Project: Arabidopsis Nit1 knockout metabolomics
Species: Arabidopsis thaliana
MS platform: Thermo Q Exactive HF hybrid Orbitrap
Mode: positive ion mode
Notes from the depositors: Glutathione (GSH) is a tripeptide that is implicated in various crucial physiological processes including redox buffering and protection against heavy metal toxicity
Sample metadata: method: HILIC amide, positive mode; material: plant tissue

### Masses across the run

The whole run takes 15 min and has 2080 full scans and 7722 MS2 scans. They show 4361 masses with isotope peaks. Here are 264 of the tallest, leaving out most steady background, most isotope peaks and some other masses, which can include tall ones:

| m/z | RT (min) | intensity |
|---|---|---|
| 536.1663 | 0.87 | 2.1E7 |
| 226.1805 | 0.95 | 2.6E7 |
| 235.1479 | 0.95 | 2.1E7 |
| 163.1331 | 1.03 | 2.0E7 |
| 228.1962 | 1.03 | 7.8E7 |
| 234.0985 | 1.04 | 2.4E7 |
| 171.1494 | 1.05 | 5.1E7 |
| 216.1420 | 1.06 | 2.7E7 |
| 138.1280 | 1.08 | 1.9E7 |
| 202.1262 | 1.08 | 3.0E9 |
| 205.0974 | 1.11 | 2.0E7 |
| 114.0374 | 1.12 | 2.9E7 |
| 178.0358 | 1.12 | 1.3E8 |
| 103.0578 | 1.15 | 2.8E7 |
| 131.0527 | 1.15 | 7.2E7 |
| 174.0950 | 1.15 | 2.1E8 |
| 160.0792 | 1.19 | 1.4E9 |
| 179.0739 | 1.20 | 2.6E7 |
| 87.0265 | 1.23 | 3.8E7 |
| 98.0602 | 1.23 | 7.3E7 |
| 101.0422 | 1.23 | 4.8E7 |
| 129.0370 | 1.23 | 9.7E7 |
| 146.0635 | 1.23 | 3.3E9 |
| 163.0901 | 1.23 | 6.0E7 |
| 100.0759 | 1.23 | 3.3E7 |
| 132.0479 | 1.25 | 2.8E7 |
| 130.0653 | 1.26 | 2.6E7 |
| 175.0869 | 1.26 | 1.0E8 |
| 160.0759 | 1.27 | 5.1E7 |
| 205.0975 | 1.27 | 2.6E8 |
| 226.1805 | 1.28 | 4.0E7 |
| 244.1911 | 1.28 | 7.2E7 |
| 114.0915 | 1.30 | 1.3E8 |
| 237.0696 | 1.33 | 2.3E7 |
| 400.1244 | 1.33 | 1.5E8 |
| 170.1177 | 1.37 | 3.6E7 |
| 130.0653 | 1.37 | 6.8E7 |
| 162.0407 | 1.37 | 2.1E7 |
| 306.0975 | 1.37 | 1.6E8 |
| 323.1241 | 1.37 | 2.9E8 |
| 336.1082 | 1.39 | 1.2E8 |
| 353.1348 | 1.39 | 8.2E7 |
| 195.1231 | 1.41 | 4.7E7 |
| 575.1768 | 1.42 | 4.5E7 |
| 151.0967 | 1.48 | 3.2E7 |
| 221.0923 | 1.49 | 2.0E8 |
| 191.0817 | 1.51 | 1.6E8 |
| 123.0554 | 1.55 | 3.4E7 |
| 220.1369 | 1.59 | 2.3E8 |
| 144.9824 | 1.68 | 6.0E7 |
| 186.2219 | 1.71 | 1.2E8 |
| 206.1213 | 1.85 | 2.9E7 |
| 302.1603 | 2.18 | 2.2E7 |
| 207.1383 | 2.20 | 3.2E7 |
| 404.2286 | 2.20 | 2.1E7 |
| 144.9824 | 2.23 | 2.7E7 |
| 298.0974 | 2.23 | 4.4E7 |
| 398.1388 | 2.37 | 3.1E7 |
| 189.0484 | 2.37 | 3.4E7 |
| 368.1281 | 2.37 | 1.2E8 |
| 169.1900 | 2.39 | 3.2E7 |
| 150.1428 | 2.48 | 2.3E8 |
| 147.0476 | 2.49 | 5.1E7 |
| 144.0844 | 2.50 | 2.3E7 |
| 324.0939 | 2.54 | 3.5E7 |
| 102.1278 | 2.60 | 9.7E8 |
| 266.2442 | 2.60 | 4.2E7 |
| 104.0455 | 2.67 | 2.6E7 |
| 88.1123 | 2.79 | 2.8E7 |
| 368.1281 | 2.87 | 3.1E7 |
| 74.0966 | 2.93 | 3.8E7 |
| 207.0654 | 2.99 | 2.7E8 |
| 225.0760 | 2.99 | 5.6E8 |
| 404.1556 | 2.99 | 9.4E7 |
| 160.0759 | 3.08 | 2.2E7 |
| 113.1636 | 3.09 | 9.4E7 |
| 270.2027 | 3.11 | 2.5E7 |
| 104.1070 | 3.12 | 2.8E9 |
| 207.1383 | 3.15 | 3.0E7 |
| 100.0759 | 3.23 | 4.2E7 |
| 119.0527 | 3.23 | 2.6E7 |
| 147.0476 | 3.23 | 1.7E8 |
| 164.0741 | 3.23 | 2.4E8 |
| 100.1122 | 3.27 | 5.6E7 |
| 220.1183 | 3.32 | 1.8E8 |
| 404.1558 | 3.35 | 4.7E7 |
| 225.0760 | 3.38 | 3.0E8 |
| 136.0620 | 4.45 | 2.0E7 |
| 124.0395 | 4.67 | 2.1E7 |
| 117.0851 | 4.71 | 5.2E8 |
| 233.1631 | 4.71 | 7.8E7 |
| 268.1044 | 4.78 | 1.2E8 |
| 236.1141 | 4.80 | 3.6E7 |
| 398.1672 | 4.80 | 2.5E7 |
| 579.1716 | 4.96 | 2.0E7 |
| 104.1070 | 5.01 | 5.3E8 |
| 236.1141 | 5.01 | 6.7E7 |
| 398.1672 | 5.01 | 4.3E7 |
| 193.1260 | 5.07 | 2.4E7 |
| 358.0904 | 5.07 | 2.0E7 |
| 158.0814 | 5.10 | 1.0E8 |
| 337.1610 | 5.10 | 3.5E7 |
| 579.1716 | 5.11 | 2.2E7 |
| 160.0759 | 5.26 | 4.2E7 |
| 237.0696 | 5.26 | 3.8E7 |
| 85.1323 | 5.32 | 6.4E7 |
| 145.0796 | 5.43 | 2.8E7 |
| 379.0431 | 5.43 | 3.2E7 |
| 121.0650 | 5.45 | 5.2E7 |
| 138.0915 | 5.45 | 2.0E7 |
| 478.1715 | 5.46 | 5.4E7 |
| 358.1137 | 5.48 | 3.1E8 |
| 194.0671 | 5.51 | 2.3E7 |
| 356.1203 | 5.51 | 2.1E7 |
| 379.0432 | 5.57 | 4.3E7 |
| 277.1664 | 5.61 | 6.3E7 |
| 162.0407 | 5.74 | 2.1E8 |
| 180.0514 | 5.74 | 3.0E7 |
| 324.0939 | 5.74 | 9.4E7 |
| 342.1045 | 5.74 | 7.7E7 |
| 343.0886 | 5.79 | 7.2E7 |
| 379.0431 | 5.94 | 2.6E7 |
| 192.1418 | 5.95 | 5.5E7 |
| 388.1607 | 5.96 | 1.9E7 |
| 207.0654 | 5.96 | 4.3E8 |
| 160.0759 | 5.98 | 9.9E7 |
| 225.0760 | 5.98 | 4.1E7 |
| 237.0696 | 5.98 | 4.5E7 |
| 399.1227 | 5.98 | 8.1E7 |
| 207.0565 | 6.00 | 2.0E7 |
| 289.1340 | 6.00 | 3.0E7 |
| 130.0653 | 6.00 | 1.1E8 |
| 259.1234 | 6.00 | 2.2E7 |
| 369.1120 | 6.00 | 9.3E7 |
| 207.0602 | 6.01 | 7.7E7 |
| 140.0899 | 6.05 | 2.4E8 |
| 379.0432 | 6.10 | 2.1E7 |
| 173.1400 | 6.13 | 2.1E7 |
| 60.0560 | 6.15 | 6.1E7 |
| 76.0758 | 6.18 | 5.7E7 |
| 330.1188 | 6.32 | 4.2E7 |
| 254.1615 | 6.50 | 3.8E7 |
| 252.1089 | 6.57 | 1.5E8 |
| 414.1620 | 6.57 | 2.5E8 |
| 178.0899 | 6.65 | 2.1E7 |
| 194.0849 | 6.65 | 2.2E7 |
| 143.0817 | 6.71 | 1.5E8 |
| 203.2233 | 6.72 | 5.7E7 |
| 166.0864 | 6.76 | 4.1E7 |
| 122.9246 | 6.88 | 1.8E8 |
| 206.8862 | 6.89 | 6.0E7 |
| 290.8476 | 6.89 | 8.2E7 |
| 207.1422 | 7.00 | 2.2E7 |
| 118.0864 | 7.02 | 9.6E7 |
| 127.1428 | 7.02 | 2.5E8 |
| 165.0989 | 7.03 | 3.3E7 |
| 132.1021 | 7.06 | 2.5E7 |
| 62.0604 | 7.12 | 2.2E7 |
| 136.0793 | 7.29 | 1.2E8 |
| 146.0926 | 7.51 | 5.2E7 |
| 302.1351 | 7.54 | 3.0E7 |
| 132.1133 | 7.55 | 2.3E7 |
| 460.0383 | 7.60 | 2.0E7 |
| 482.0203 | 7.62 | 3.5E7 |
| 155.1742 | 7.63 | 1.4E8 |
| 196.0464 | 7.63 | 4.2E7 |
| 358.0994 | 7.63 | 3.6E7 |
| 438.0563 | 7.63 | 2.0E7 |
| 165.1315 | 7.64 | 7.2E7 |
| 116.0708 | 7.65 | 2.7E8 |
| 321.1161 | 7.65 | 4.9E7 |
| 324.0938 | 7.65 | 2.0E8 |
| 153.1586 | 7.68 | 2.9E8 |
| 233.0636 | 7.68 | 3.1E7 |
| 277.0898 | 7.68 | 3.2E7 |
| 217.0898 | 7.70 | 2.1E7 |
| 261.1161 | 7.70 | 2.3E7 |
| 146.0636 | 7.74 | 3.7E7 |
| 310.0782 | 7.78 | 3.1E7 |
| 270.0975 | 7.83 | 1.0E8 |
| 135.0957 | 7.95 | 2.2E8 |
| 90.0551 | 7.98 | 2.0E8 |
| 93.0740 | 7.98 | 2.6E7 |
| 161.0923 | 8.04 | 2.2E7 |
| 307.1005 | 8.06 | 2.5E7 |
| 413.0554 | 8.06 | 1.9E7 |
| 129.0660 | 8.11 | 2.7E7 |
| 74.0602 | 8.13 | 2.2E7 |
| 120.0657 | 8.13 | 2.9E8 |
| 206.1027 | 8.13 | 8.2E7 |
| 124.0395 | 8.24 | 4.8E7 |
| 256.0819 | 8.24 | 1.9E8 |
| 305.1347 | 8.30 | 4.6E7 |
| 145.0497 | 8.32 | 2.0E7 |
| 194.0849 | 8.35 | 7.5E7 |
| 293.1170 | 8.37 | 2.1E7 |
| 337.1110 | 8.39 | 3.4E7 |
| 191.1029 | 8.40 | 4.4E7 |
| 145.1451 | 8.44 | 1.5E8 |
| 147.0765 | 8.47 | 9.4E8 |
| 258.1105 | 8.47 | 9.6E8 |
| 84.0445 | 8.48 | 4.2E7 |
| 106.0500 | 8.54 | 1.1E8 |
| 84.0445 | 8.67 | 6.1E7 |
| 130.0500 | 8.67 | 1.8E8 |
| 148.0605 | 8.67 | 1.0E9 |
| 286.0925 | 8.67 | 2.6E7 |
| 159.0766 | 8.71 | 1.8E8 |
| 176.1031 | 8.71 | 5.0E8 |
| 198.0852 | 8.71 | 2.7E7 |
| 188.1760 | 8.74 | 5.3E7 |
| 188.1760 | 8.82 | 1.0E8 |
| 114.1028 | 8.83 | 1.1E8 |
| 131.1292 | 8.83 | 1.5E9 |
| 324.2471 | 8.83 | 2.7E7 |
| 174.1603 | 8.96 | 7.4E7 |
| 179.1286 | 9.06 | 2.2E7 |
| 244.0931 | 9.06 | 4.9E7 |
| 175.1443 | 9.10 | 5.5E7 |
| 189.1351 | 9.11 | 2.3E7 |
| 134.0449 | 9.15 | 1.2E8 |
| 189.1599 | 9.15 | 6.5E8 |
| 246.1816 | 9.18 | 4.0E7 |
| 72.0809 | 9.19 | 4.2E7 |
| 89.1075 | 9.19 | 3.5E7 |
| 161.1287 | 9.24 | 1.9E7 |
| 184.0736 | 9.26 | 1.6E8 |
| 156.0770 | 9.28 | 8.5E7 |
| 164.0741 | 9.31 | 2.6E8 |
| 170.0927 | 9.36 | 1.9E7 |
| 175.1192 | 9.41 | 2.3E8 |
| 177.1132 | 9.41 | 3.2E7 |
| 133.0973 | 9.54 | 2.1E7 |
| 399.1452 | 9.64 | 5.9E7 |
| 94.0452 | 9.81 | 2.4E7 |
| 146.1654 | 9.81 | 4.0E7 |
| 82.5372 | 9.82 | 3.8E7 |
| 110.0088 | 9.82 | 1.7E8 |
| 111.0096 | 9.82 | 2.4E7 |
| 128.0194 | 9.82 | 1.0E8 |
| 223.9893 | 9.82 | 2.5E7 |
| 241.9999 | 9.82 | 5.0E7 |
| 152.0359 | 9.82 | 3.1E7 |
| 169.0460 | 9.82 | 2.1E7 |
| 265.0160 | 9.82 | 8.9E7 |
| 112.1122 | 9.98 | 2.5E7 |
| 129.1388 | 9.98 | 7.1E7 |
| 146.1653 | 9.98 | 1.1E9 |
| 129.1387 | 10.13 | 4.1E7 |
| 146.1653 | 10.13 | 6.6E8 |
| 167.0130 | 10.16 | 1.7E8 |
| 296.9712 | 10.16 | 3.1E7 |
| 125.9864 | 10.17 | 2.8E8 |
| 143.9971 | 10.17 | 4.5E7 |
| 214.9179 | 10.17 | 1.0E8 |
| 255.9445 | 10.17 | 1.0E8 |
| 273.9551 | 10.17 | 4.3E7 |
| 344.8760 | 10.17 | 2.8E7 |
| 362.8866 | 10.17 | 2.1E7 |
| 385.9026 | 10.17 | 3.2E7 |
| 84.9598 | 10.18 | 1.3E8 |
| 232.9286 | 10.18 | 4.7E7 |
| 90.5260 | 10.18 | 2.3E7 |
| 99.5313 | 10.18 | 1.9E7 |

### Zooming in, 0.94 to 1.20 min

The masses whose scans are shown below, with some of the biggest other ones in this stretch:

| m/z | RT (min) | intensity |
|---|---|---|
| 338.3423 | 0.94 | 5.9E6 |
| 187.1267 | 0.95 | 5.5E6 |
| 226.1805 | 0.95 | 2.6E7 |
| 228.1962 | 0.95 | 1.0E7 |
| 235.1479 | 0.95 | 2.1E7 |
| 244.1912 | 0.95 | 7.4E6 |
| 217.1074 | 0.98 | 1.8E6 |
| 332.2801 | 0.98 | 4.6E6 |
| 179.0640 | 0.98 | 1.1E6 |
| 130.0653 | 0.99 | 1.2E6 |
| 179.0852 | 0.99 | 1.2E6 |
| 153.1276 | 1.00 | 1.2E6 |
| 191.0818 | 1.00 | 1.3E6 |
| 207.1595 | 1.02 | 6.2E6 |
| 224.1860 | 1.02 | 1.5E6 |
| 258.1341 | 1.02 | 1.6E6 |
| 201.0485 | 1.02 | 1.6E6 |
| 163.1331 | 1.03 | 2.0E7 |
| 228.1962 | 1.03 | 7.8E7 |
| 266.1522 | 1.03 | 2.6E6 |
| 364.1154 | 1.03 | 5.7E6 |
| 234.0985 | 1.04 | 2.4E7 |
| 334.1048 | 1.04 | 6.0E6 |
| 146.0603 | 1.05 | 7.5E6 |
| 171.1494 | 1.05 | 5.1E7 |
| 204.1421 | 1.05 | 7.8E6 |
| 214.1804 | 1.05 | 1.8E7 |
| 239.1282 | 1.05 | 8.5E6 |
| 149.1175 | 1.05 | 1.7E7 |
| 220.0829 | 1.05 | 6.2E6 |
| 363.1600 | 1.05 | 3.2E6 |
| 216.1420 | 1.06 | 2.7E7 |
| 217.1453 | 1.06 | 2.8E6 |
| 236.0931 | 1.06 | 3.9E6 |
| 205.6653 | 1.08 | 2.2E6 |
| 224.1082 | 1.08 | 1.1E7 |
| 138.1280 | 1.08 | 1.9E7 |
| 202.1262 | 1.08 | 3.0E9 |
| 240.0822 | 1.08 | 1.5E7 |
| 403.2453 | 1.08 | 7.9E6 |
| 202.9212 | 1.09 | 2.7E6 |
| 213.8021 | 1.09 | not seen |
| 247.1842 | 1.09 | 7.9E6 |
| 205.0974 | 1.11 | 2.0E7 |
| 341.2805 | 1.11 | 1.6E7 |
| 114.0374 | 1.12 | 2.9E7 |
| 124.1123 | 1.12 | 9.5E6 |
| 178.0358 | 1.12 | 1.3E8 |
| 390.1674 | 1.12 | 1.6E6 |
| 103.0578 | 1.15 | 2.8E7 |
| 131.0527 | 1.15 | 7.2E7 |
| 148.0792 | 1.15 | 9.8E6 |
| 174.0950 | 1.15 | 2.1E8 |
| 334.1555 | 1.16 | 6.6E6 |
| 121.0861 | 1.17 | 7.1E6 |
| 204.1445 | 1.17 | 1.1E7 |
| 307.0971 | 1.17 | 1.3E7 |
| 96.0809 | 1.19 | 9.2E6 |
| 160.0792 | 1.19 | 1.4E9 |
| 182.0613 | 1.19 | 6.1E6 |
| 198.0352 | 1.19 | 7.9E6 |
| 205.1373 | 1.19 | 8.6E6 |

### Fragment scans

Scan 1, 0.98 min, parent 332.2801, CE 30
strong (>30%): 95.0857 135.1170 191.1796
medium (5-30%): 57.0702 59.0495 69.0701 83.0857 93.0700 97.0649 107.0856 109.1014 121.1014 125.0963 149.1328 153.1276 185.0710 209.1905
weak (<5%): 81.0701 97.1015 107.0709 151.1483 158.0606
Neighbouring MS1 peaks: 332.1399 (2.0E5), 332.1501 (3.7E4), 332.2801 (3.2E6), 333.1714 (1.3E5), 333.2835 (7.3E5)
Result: C18H38NO4+; most likely C18H34O4 as [M+NH4]+. No structure assigned. Confidence 0.89.
Assigned peaks: 153.1276: C10H17O+ | 149.1328: C11H17+ | 135.1170: C10H15+ | 125.0963: C8H13O+ | 121.1014: C9H13+ | 109.1014: C8H13+ | 107.0856: C8H11+ | 97.0649: C6H9O+ | 95.0857: C7H11+ | 93.0700: C7H9+ | 83.0857: C6H11+ | 69.0701: C5H9+ | 59.0495: C3H7O+ | 57.0702: C4H9+
Ranked candidates for C18H34O4 [M+NH4]+: CC(C)CC(C)(C#CC(C)(CC(C)C)OCCO)OCCO: 29% | something else: 71%

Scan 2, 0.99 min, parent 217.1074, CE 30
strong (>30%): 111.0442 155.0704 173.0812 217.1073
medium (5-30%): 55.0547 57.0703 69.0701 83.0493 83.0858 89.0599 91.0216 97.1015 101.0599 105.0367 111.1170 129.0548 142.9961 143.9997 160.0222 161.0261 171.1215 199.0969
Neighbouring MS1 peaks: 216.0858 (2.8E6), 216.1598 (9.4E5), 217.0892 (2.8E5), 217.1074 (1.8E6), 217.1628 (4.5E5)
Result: Tentatively Lactone G (AA-DEG), O=C1CCCCC(=O)OCCOCCO1 (C10H16O5, [M+H]+). Confidence 0.60.
Assigned peaks: 217.1073: C10H17O5+ precursor | 199.0969: C10H15O4+ | 173.0812: C8H13O4+ | 155.0704: C8H11O3+ | 129.0548: C6H9O3+ | 111.1170: C8H15+ | 111.0442: C6H7O2+ | 101.0599: C5H9O2+ | 97.1015: C7H13+ | 89.0599: C4H9O2+ | 83.0858: C6H11+ | 83.0493: C5H7O+ | 69.0701: C5H9+ | 57.0703: C4H9+ | 55.0547: C4H7+
Ranked candidates for C10H16O5 [M+H]+: Lactone G (AA-DEG), O=C1CCCCC(=O)OCCOCCO1: 60% | something else: 40%

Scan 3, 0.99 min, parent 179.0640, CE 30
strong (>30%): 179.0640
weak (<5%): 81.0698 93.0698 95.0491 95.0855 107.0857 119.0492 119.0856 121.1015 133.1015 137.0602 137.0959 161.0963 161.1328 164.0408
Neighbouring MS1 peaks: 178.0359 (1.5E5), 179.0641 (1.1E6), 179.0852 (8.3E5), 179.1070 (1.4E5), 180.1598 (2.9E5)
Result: Low-mass fragments fit 119.0856 C9H11+, 93.0698 C7H9+.

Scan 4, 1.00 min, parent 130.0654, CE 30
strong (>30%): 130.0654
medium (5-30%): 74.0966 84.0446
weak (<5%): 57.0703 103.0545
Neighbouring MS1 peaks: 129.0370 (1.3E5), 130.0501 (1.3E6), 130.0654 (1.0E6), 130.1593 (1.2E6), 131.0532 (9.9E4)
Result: Tentative composition C9H8N+. A better scan would help confirm this. The spectrum may be mixed.

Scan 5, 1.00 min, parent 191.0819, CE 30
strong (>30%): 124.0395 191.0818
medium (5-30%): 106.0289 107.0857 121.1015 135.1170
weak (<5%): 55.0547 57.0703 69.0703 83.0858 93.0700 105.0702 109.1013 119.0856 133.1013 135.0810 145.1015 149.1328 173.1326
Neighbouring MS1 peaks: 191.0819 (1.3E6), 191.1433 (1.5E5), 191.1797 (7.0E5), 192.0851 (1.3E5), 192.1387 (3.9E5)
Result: C10H11N2O2+; most likely C10H10N2O2 as [M+H]+. No structure assigned. Confidence 0.80.
Assigned peaks: 191.0818: C10H11N2O2+ precursor | 124.0395: C6H6NO2+ | 119.0856: C9H11+ | 107.0857: C8H11+ | 106.0289: C6H4NO+ | 93.0700: C7H9+
Ranked candidates for C10H10N2O2 [M+H]+: N#CCCCOC(=O)c1cccnc1 (in silico): 18% | something else: 82%

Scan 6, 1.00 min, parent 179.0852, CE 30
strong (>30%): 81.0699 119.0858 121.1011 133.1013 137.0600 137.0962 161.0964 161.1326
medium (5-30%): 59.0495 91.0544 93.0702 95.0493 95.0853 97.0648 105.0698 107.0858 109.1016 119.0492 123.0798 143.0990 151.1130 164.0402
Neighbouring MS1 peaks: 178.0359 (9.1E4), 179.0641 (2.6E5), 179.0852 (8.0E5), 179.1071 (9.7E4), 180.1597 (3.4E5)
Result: Low-mass fragments fit 91.0544 C7H7+, 59.0495 C3H7O+.

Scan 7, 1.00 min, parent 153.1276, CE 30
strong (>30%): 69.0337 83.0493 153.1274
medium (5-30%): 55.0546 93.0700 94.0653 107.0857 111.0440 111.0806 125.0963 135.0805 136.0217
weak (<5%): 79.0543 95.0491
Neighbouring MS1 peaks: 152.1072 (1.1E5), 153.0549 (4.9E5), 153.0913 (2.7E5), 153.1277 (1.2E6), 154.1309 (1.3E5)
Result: Composition C10H17O+; not identified further. Confidence 1.00.
Assigned peaks: 153.1274: C10H17O+ precursor | 125.0963: C8H13O+ | 111.0806: C7H11O+ | 107.0857: C8H11+ | 93.0700: C7H9+ | 83.0493: C5H7O+ | 69.0337: C4H5O+ | 55.0546: C4H7+

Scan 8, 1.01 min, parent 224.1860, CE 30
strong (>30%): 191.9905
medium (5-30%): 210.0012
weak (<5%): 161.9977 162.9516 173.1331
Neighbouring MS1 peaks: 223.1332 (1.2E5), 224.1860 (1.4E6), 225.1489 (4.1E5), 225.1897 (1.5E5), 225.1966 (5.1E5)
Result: Composition C10H26NO4+; not identified further. A better scan would help confirm this. Some main peaks are unassigned, so the spectrum may be mixed.

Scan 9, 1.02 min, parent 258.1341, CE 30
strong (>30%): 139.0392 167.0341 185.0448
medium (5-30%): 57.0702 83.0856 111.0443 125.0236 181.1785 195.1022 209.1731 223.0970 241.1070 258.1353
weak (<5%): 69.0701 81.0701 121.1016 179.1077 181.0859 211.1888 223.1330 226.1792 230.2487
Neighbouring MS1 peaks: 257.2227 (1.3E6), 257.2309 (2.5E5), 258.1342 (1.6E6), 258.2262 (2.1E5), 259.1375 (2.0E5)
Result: C12H20NO5+; most likely C12H16O5 as [M+NH4]+. No structure assigned. Confidence 0.95.
Assigned peaks: 258.1353: C12H20NO5+ precursor | 241.1070: C12H17O5+ | 223.0970: C12H15O4+ | 195.1022: C11H15O3+ | 185.0448: C8H9O5+ | 139.0392: C7H7O3+ | 125.0236: C6H5O3+ | 111.0443: C6H7O2+ | 83.0856: C6H11+ | 57.0702: C4H9+

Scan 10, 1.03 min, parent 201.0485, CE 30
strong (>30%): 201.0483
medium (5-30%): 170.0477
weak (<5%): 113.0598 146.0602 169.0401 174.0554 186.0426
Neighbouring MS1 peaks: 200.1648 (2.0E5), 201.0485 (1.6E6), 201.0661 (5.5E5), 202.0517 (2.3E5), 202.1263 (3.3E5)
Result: Likely calcium adduct ion: CaC5H13N4S+. Confidence 0.51.

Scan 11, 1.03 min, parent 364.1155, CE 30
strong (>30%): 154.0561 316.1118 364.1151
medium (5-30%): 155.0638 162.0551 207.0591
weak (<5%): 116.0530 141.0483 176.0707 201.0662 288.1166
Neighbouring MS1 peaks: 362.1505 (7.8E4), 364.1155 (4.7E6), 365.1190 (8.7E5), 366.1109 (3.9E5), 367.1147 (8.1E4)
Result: C17H22N3O2S2+; most likely C17H21N3O2S2 as [M+H]+. No structure assigned. Confidence 0.92.
Assigned peaks: 364.1151: C17H22N3O2S2+ precursor | 316.1118: C16H18N3O2S+ | 207.0591: C10H11N2OS+ | 162.0551: C9H8NO2+ | 155.0638: C7H11N2S+ | 154.0561: C7H10N2S+• | 116.0530: C5H10NS+

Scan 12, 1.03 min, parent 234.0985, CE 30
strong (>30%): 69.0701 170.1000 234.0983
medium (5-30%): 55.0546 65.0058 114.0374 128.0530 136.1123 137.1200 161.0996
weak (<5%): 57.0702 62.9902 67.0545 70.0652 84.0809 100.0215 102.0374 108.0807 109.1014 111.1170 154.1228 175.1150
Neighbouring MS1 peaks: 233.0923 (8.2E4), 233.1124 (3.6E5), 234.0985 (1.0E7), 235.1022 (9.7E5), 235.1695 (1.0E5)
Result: Likely 1-isothiocyanato-8-methanesulfinyloctane, C[S+]([O-])CCCCCCCCN=C=S (C10H19NOS2, [M+H]+). Confidence 0.82.
Assigned peaks: 234.0983: C10H20NOS2+ precursor | 170.1000: C9H16NS+ (*CCCCCCCCN=C=S) | 161.0996: C8H17OS+ (*CCCCCCC[S+](C)[O-]) | 154.1228: C9H16NO+ | 136.1123: C9H14N+ | 128.0530: C6H10NS+ (*CCCCCN=C=S) | 114.0374: C5H8NS+ (*CCCCN=C=S) | 111.1170: C8H15+ | 109.1014: C8H13+ | 102.0374: C4H8NS+ (*CCCN=C=S) | 69.0701: C5H9+ | 67.0545: C5H7+ | 65.0058: CH5OS+ | 55.0546: C4H7+
Ranked candidates for C10H19NOS2 [M+H]+: 1-isothiocyanato-8-methanesulfinyloctane, C[S+]([O-])CCCCCCCCN=C=S: 82% | something else: 18%

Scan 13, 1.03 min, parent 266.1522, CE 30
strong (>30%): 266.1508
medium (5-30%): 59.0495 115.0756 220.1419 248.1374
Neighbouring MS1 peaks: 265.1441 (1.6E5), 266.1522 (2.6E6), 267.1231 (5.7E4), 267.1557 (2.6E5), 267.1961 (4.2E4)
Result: [M+K]+ of C13H25NO2; a weak lead is 13-aminotridec-8-enoic acid, NCCCCC=CCCCCCCC(=O)O or something close to it. Confidence 0.62. Class: Fatty Acyls. Another ion of the same compound would help confirm this.
Assigned peaks: 266.1508: C13H25KNO2+ precursor | 115.0756: C6H11O2+ | 59.0495: C3H7O+

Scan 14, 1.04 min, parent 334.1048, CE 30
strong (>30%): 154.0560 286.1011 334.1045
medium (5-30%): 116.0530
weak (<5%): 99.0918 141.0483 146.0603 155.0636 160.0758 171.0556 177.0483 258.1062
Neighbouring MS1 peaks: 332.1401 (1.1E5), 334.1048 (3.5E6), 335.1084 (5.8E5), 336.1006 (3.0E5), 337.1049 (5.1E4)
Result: C16H20N3OS2+; most likely C16H19N3OS2 as [M+H]+. No structure assigned. Confidence 0.96.
Assigned peaks: 334.1045: C16H20N3OS2+ precursor | 286.1011: C15H16N3OS+ | 258.1062: C14H16N3S+ | 177.0483: C9H9N2S+ | 154.0560: C7H10N2S+• | 116.0530: C5H10NS+

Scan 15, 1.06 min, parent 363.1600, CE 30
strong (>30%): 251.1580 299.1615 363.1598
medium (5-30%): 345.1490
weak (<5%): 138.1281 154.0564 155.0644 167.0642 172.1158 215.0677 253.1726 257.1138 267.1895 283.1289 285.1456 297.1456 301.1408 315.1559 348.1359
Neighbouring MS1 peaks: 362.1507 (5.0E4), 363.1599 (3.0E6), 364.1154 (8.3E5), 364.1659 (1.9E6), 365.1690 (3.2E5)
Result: Unknown.

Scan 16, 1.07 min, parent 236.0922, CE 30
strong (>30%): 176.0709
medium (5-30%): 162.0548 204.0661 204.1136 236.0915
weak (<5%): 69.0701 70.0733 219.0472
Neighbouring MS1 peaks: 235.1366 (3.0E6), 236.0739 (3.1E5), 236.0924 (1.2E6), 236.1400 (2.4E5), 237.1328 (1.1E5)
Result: C12H14NO4+; most likely C12H13NO4 as [M+H]+. No structure assigned. Confidence 0.76.
Assigned peaks: 236.0915: C12H14NO4+ precursor | 204.0661: C11H10NO3+ | 176.0709: C10H10NO2+ | 162.0548: C9H8NO2+

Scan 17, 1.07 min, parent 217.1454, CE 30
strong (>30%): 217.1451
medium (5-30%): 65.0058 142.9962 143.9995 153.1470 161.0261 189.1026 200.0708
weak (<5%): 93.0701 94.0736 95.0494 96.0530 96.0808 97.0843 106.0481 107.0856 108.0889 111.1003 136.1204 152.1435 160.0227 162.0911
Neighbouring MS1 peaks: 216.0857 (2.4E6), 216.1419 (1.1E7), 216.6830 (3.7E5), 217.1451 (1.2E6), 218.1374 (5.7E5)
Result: Low-mass fragments fit 162.0911 C10H12NO+, 152.1435 C10H18N+, 96.0808 C6H10N+.

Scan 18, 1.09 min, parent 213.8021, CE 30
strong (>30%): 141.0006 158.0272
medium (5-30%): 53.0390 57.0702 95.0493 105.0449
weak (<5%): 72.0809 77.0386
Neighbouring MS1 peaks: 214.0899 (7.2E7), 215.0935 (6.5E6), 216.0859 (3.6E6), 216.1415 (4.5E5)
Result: No annotation.

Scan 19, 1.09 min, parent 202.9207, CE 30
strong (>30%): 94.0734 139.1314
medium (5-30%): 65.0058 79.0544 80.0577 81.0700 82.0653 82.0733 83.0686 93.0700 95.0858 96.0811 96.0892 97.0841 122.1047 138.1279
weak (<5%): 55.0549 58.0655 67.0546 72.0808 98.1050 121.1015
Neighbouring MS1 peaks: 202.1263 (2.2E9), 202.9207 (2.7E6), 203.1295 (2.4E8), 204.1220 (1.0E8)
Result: No confident match or formula. The spectrum may be mixed.

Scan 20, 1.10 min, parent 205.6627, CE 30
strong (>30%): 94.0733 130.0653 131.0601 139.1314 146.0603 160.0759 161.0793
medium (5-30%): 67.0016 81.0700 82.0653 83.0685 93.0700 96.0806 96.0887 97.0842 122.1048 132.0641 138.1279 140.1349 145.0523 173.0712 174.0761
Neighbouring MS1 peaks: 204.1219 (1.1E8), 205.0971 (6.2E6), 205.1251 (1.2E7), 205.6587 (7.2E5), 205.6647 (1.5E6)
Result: No confident match or formula. The spectrum may be mixed.

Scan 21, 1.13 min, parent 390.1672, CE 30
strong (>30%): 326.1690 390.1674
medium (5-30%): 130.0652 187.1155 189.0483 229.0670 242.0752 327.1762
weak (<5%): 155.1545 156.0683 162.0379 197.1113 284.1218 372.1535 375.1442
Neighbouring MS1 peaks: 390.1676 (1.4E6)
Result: Formula candidates: C20H28N3OS2+ 0.86. The first would be C20H27N3OS2 as [M+H]+. Under C20H28N3OS2+: assigned product ions: 326.1690 C19H24N3S+, 242.0752 C13H12N3S+, 189.0483 C10H9N2S+, 187.1155 C10H19OS+, 162.0379 C9H8NS+, 130.0652 C9H8N+.

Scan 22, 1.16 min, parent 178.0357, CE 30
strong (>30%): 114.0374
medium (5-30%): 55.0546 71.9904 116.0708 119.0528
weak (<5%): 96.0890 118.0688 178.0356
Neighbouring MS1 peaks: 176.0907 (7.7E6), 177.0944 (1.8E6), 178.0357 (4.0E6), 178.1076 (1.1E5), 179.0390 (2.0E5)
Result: Putatively sulforaphane (C6H11NOS2, [M+H]+): CS(=O)CCCCN=C=S No standard was run, so an isomer is possible. Class: Sulfoxides.
Assigned peaks: 178.0356: C6H12NOS2+ precursor | 119.0528: C5H11OS+ (*CCCCS(C)=O) | 118.0688: C5H12NS+ | 114.0374: C5H8NS+ (*CCCCN=C=S) | 71.9904: C2H2NS+ | 55.0546: C4H7+

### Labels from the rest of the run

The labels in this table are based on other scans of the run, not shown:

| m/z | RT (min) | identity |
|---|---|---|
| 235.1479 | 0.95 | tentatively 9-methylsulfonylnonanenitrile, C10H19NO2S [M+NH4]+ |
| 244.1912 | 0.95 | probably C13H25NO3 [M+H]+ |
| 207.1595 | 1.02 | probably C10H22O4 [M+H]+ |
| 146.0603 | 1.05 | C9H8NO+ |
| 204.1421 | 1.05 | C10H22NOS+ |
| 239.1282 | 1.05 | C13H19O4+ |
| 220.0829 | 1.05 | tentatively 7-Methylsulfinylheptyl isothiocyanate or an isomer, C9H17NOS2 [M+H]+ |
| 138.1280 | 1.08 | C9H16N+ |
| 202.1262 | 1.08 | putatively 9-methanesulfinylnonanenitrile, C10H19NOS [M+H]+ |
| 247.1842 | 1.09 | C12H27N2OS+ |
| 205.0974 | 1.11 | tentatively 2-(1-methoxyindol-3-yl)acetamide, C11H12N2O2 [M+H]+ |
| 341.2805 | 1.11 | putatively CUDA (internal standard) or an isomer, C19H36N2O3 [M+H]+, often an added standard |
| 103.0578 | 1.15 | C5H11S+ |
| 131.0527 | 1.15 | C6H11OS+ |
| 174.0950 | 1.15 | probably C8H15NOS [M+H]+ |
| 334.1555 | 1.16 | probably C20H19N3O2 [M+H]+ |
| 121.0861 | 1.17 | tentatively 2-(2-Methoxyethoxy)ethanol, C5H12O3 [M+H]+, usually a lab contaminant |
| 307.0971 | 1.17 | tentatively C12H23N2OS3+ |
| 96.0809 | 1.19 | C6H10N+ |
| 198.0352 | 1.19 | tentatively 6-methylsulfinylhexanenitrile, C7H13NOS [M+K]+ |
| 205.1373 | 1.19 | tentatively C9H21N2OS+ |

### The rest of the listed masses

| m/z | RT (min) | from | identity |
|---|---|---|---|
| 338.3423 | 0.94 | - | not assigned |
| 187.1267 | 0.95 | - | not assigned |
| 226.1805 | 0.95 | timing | probably [M+H-H2O]+ of the molecule that gives 244.1912 (C13H25NO3) |
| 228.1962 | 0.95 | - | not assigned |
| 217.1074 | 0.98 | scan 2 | tentatively Lactone G (AA-DEG), C10H16O5 [M+H]+, usually a lab contaminant |
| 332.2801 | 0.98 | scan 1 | probably C18H34O4 [M+NH4]+ |
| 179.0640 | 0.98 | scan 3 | not assigned |
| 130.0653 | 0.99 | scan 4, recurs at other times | tentatively C9H8N+ (the spectrum may be mixed) (perhaps background, or a peak's tail) |
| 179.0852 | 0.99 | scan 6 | not assigned |
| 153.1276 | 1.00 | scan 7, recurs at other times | C10H17O+ (perhaps background, or a peak's tail) |
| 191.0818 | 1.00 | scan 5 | probably C10H10N2O2 [M+H]+ |
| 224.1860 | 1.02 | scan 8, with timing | probably [M+NH4]+ of the molecule that gives 207.1595 (C10H22O4) |
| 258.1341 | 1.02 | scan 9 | probably C12H16O5 [M+NH4]+ |
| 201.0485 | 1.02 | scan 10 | probably a calcium adduct ion |
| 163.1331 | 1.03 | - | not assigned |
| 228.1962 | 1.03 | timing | probably [M+H]+ of the molecule that gives 266.1522 (tentatively 13-aminotridec-8-enoic acid or an isomer) |
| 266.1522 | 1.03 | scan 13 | tentatively 13-aminotridec-8-enoic acid or an isomer, C13H25NO2 [M+K]+ |
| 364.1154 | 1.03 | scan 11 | probably C17H21N3O2S2 [M+H]+ |
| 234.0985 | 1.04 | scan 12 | likely 1-isothiocyanato-8-methanesulfinyloctane, C10H19NOS2 [M+H]+ |
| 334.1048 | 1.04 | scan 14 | probably C16H19N3OS2 [M+H]+ |
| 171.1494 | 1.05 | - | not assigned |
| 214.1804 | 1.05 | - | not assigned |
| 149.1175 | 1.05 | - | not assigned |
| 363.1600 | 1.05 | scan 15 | not assigned |
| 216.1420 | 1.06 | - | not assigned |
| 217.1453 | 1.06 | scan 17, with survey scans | probably an isotope peak of 216.1420 |
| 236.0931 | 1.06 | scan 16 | probably C12H13NO4 [M+H]+ |
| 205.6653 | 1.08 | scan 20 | not assigned |
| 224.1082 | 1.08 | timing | probably [M+Na]+ of the molecule that gives 202.1262 (putatively 9-methanesulfinylnonanenitrile) |
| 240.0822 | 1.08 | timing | probably [M+K]+ of the molecule that gives 202.1262 (putatively 9-methanesulfinylnonanenitrile) |
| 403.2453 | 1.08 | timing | probably [2M+H]+ of the molecule that gives 202.1262 (putatively 9-methanesulfinylnonanenitrile) |
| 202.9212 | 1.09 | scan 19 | not assigned |
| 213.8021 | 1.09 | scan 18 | not assigned |
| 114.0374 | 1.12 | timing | probably an in-source fragment of the molecule that gives 178.0358 (putatively sulforaphane) |
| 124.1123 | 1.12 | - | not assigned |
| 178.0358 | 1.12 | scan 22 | putatively sulforaphane, C6H11NOS2 [M+H]+ |
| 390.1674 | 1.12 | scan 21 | not assigned |
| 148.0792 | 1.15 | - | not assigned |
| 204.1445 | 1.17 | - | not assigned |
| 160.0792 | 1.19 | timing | probably [M+H]+ of the molecule that gives 198.0352 (tentatively 6-methylsulfinylhexanenitrile) |
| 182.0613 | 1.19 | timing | probably [M+Na]+ of the molecule that gives 198.0352 (tentatively 6-methylsulfinylhexanenitrile) |

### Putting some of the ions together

- At 0.95 min, 2 masses probably come from one molecule, C13H25NO3: 244.1912 [M+H]+ and 226.1805 [M+H-H2O]+.
- At 1.02 min, 2 masses probably come from one molecule, C10H22O4: 207.1595 [M+H]+ and 224.1860 [M+NH4]+.
- At 1.03 min, 2 masses probably come from one molecule, tentatively 13-aminotridec-8-enoic acid or an isomer (C13H25NO2): 266.1522 [M+K]+ and 228.1962 [M+H]+.
- At 1.08 min, 4 masses probably come from one molecule, putatively 9-methanesulfinylnonanenitrile (C10H19NOS): 202.1262 [M+H]+, 224.1082 [M+Na]+, 240.0822 [M+K]+ and 403.2453 [2M+H]+.
- At 1.12 min, 2 masses probably come from one molecule, putatively sulforaphane (C6H11NOS2): 178.0358 [M+H]+ and 114.0374 fragment.
- At 1.19 min, 3 masses probably come from one molecule, tentatively 6-methylsulfinylhexanenitrile (C7H13NOS): 198.0352 [M+K]+, 160.0792 [M+H]+ and 182.0613 [M+Na]+.